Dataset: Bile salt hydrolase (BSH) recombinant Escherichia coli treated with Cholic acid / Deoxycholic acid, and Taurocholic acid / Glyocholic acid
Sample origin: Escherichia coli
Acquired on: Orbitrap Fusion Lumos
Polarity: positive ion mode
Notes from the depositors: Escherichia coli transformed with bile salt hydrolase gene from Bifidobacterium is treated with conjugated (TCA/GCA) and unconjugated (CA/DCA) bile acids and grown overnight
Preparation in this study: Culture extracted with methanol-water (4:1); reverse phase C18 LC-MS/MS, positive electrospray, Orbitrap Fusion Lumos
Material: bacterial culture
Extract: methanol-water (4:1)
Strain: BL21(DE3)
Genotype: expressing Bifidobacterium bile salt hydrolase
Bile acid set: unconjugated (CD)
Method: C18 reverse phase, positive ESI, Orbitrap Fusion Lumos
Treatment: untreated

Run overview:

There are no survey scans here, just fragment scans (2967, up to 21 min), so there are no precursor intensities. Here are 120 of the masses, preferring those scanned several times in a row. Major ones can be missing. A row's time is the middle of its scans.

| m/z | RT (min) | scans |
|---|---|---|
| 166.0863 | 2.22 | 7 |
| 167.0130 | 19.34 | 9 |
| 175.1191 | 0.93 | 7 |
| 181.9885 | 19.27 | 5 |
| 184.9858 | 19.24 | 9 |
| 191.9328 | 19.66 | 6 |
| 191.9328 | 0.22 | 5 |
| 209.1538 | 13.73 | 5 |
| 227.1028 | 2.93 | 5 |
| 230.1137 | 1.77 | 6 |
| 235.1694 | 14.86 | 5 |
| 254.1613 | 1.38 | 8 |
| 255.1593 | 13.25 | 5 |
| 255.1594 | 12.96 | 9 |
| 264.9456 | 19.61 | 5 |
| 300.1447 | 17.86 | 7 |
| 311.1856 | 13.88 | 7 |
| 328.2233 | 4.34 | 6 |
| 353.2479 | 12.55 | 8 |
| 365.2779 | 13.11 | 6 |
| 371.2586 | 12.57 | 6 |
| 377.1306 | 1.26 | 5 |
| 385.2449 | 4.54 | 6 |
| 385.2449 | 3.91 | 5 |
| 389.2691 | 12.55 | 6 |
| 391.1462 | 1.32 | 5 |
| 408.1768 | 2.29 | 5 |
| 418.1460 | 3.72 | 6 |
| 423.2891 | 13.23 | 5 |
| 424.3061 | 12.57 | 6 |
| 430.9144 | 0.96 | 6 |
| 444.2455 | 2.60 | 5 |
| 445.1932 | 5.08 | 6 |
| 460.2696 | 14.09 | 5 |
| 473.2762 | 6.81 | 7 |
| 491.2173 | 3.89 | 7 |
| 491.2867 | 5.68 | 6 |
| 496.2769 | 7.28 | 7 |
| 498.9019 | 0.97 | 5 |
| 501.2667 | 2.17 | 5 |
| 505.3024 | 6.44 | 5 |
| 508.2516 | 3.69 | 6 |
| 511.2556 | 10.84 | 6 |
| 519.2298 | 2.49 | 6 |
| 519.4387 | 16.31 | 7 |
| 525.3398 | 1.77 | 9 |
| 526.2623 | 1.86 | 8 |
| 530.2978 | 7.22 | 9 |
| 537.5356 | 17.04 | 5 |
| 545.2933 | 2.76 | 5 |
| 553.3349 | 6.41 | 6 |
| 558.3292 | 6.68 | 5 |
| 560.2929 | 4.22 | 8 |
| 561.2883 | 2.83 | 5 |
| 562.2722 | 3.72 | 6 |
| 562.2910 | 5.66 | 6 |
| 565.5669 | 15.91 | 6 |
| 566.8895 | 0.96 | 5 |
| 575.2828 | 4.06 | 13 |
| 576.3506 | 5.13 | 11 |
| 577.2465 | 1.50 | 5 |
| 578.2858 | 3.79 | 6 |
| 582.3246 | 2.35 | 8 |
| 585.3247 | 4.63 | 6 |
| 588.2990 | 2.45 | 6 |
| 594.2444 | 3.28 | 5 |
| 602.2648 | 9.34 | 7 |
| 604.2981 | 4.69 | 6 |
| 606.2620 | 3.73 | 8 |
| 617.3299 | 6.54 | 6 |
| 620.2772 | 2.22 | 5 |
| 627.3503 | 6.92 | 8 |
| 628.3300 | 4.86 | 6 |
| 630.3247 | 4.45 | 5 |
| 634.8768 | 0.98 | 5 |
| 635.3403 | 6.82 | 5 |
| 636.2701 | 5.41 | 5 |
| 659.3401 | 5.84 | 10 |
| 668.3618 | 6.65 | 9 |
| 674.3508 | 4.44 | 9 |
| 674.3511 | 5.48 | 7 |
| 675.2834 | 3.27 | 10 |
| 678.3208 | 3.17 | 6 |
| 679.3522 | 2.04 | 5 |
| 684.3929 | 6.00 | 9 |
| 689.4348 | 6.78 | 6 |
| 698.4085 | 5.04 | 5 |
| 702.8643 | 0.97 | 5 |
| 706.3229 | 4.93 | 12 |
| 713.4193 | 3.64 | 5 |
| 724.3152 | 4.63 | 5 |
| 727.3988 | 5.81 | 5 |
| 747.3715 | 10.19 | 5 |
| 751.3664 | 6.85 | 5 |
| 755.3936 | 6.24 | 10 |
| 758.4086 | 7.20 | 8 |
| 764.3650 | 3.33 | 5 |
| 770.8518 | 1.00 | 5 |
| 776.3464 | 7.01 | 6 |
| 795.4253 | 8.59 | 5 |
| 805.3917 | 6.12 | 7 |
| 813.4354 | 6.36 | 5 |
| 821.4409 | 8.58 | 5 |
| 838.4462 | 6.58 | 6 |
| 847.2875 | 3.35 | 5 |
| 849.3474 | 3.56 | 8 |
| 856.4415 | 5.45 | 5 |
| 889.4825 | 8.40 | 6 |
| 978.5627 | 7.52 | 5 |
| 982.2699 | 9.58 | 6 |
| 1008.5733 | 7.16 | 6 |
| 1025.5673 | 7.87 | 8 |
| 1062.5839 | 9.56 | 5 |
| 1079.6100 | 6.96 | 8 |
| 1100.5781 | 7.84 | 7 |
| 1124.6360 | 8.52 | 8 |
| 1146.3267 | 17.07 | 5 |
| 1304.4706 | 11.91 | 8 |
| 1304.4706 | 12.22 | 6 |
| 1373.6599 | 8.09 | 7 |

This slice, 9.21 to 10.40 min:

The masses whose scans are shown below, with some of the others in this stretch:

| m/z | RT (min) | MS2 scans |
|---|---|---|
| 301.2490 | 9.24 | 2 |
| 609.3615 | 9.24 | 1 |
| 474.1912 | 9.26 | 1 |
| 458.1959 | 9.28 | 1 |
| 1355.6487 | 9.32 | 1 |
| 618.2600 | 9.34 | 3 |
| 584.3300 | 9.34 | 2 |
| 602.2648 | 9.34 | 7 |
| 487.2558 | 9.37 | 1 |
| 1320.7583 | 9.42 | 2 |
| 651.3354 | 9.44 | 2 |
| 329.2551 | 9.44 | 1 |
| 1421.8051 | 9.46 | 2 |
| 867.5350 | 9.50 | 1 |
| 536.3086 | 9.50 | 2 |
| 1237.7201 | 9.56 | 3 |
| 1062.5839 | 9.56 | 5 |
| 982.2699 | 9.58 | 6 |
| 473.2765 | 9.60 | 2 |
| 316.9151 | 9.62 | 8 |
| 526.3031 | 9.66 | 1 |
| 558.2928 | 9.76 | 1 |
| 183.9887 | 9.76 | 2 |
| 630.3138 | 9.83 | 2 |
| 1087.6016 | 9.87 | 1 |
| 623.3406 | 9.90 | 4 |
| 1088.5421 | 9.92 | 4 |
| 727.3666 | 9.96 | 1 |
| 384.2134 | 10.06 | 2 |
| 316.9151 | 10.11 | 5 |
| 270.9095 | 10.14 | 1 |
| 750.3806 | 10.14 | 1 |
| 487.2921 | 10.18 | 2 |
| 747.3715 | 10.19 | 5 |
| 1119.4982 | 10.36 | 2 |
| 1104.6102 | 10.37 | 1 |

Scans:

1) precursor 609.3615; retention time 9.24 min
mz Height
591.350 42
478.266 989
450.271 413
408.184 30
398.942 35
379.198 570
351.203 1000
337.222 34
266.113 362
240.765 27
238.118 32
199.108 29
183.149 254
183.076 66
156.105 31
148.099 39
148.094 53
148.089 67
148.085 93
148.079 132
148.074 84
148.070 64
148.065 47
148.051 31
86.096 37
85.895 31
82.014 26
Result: Likely formula C29H48N6O8 ([M+H]+, ion C29H49N6O8+). Estimated probability 0.83.
Fragment ions:
  591.350 C29H47N6O7+ (loss of H2O)
  478.266 C23H36N5O6+
  450.271 C22H36N5O5+
  379.198 C18H27N4O5+
  351.203 C17H27N4O4+
  266.113 C12H16N3O4+
  183.149 C10H19N2O+
  183.076 C8H11N2O3+

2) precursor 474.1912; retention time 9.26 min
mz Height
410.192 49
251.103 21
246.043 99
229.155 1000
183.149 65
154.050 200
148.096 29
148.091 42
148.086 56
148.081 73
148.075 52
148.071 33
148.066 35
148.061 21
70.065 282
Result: Likely formula C20H31N3O8S ([M+H]+, ion C20H32N3O8S+). Estimated probability 0.84.
Fragment ions:
  410.192 C19H28N3O7+ (loss of CH4OS)
  246.043 C9H12NO5S+
  229.155 C11H21N2O3+
  183.149 C10H19N2O+
  154.050 C7H8NO3+
  70.065 C4H8N+

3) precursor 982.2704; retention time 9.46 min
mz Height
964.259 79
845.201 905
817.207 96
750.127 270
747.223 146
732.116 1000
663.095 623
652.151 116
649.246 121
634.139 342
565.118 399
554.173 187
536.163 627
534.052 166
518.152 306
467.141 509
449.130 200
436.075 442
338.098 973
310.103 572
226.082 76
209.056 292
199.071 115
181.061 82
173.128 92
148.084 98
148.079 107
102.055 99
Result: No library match. No formula scored well. Fragments with one fitting formula: 173.128 C8H17N2O2+, 102.055 C4H8NO2+.

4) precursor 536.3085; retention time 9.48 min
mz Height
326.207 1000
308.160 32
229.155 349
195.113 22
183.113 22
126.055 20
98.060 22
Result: Best ion formula, uncertain: C26H42N5O7+. Estimated probability 0.68.
Fragment ions:
  326.207 C16H28N3O4+
  229.155 C11H21N2O3+

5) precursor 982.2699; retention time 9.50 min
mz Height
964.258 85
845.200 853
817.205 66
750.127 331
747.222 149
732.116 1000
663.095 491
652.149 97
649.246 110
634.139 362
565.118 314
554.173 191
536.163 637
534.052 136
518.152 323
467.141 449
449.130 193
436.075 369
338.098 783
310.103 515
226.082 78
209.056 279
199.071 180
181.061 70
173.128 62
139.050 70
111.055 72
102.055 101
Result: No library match. No formula scored well. Fragments with one fitting formula: 173.128 C8H17N2O2+, 139.050 C6H7N2O2+, 111.055 C5H7N2O+, 102.055 C4H8NO2+.

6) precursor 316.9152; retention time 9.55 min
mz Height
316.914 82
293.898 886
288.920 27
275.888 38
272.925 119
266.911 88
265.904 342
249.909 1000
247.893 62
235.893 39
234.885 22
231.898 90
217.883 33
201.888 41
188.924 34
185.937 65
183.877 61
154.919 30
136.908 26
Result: Reads as inorganic or metal-containing ion. Estimated probability 0.80.

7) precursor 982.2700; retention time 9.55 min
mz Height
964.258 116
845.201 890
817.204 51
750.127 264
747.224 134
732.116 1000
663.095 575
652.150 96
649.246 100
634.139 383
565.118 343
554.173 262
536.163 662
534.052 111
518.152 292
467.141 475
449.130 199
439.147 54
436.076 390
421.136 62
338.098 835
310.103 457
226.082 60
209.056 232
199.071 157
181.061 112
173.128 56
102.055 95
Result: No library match. No formula scored well. Neutral losses: H2O to 964.258. Fragments with one fitting formula: 173.128 C8H17N2O2+, 102.055 C4H8NO2+.

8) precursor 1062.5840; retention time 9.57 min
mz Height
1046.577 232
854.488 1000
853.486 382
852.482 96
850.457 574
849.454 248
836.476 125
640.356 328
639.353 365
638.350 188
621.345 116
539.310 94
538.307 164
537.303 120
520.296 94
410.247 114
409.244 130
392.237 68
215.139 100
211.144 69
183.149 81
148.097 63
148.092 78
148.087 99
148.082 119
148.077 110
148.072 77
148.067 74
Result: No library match. No formula scored well.

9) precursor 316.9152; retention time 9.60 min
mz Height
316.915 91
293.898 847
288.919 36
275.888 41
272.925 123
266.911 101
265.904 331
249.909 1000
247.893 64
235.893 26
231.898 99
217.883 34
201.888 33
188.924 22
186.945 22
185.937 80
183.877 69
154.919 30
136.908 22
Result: Reads as inorganic or metal-containing ion. Estimated probability 0.80.

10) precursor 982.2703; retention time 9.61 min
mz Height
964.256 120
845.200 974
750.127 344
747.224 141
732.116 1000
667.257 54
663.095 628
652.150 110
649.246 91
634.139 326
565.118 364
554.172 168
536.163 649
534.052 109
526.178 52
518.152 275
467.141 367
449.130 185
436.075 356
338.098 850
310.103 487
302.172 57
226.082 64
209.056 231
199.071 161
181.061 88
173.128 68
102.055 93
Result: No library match. No formula scored well. Fragments with one fitting formula: 173.128 C8H17N2O2+, 102.055 C4H8NO2+.

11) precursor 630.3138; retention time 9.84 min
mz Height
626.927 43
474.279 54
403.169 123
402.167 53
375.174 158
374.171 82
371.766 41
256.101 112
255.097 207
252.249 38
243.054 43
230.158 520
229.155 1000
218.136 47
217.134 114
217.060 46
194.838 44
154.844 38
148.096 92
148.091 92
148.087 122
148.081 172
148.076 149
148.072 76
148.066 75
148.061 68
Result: Likely formula C31H43N5O9 ([M+H]+, ion C31H44N5O9+). A better scan would help confirm this. Estimated probability 0.93.
Fragment ions:
  403.169 C15H25N5O8+•
  375.174 C28H23O+
  374.171 C19H24N3O5+
  255.097 C11H15N2O5+
  229.155 C11H21N2O3+
  217.134 C13H17N2O+
  217.060 C11H9N2O3+

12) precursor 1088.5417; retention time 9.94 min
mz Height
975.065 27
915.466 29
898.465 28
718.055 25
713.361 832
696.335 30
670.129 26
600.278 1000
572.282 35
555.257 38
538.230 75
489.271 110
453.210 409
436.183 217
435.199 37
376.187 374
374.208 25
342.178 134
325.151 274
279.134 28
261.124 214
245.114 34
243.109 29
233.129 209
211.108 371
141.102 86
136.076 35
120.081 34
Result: Likely formula C53H73N11O14 ([M+H]+, ion C53H74N11O14+). Estimated probability 0.78.
Fragment ions:
  261.124 C14H17N2O3+
  233.129 C13H17N2O2+
  211.108 C10H15N2O3+
  141.102 C7H13N2O+

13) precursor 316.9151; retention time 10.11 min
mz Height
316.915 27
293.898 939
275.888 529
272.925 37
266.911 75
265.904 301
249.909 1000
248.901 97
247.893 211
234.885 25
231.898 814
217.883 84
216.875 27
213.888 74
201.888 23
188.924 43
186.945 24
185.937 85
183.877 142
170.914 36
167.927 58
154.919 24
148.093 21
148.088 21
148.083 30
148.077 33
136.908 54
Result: Reads as inorganic or metal-containing ion. Estimated probability 0.80.

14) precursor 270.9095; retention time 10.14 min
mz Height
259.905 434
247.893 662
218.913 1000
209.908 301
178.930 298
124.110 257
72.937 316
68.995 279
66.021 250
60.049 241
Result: Reads as inorganic or metal-containing ion. Estimated probability 0.65.

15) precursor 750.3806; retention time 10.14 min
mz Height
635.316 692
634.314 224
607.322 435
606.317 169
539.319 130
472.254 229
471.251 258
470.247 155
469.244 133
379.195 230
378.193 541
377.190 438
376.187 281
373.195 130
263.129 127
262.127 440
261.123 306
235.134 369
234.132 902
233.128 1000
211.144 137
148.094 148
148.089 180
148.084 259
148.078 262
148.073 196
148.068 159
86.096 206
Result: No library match. No formula scored well. Fragments with one fitting formula: 86.096 C5H12N+. Often a marker: 86.096 (leucine or isoleucine immonium); isomers are possible.

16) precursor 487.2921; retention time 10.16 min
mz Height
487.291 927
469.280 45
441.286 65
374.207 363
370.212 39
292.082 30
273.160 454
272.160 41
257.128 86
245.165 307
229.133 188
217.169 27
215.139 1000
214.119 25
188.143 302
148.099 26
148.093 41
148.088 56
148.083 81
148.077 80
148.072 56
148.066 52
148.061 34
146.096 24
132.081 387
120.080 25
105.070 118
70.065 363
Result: Likely formula C26H38N4O5 ([M+H]+, ion C26H39N4O5+). Estimated probability 0.76.
Fragment ions:
  487.291 precursor
  469.280 C26H37N4O4+ (loss of H2O)
  441.286 C25H37N4O3+ (loss of CH2O2)
  374.207 C20H28N3O4+
  273.160 C16H21N2O2+
  272.160 C12H22N3O4+
  257.128 C15H17N2O2+
  245.165 C15H21N2O+
  229.133 C14H17N2O+
  215.139 C10H19N2O3+
  188.143 C13H18N+
  132.081 C9H10N+
  105.070 C8H9+
  70.065 C4H8N+

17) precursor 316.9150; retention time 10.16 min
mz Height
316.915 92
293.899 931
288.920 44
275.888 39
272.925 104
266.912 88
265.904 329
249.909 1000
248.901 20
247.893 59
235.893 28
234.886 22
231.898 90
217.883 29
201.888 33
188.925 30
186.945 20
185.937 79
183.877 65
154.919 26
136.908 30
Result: Reads as inorganic or metal-containing ion. Estimated probability 0.80.

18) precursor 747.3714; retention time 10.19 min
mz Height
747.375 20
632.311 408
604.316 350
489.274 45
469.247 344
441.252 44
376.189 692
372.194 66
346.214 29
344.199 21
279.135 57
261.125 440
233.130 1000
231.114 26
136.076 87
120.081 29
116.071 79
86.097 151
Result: Likely formula C39H50N6O9 ([M+H]+, ion C39H51N6O9+). Estimated probability 0.99. Class: Polypeptides.
Fragment ions:
  747.375 precursor
  632.311 C37H40N6O4+•
  604.316 C38H42N3O4+
  489.274 C30H37N2O4+
  469.247 C30H33N2O3+
  376.189 C22H24N4O2+•
  279.135 C15H15N6+
  136.076 C8H10NO+
  116.071 C5H10NO2+
  86.097 C5H12N+
Possible structures for C39H50N6O9 [M+H]+ (probability):
  CC(C)CC(NC(=O)C(Cc1ccccc1)NC(=O)C1CCC(=O)N1)C(=O)N1CCCC1C(=O)NC(Cc1ccc(O)cc1)C(=O)N1CCCC1C(=O)O (in silico) 18%
  not listed 82%

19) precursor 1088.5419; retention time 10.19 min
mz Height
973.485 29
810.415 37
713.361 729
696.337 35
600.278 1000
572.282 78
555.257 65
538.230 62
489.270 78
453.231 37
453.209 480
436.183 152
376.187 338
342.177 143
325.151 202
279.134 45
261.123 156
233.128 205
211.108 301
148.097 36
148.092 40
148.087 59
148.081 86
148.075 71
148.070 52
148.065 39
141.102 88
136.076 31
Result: Likely formula C53H73N11O14 ([M+H]+, ion C53H74N11O14+). Estimated probability 0.78.
Fragment ions:
  325.151 C14H21N4O5+
  279.134 C14H19N2O4+
  261.123 C14H17N2O3+
  233.128 C13H17N2O2+
  211.108 C10H15N2O3+
  141.102 C7H13N2O+

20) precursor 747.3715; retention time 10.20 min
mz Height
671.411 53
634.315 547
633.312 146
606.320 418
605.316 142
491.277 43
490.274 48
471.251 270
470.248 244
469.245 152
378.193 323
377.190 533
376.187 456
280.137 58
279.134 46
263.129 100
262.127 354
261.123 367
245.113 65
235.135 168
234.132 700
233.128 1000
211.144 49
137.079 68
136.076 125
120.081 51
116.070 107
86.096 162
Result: Likely formula C39H50N6O9 ([M+H]+, ion C39H51N6O9+). Estimated probability 0.81.
Fragment ions:
  605.316 C30H45N4O9+
  491.277 C27H35N6O3+
  490.274 C34H36NO2+
  471.251 C27H31N6O2+
  469.245 C25H33N4O5+
  378.193 C21H24N5O2+
  377.190 C28H25O+
  376.187 C19H26N3O5+
  261.123 C14H17N2O3+
  245.113 C10H17N2O5+
  233.128 C13H17N2O2+
  211.144 C11H19N2O2+
  136.076 C8H10NO+
  120.081 C8H10N+
  116.070 C5H10NO2+
  86.096 C5H12N+

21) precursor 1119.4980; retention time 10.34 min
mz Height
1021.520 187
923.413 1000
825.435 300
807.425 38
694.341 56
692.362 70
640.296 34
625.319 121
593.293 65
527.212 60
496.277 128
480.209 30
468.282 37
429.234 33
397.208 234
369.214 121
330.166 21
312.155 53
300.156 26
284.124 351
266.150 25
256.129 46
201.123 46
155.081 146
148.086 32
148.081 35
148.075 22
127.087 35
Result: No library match. No formula scored well. Neutral losses: H3PO4 to 1021.520. Fragments with one fitting formula: 155.081 C7H11N2O2+.

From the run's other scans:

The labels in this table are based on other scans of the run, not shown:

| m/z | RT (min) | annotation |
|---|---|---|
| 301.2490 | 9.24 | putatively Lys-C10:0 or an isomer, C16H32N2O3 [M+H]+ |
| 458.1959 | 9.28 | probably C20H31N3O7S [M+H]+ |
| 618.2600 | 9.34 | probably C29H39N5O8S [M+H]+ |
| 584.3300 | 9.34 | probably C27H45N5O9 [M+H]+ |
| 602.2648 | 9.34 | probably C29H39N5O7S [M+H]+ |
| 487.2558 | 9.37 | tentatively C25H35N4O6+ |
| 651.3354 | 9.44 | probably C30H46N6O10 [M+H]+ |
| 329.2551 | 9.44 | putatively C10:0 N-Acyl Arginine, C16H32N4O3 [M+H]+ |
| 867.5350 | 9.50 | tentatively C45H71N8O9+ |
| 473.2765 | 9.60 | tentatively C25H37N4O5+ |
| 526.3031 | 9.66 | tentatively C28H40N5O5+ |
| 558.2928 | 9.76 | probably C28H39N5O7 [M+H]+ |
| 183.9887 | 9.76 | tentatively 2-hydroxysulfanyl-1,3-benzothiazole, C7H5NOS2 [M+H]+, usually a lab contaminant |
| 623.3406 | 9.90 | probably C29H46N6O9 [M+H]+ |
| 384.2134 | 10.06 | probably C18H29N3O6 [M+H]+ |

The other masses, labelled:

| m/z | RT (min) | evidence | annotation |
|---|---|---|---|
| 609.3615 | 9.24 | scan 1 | probably C29H48N6O8 [M+H]+ |
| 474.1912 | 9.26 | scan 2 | probably C20H31N3O8S [M+H]+ |
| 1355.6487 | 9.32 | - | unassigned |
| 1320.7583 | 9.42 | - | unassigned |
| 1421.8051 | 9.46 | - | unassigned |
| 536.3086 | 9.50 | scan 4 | tentatively C26H42N5O7+ |
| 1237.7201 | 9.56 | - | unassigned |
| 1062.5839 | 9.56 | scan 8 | unassigned |
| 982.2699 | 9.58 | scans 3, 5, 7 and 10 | unassigned |
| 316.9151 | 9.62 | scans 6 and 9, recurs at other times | probably an inorganic or metal-containing ion (perhaps background, or a peak's tail) |
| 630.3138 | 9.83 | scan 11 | probably C31H43N5O9 [M+H]+ |
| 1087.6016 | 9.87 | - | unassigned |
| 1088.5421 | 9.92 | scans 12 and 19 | probably C53H73N11O14 [M+H]+ |
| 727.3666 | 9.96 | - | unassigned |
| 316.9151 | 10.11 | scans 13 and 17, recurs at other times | probably an inorganic or metal-containing ion (perhaps background, or a peak's tail) |
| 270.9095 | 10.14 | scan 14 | probably an inorganic or metal-containing ion |
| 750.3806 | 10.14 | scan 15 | unassigned |
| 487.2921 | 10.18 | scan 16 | probably C26H38N4O5 [M+H]+ |
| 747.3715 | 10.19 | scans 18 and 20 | probably C39H50N6O9 [M+H]+ |
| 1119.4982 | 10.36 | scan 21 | unassigned |
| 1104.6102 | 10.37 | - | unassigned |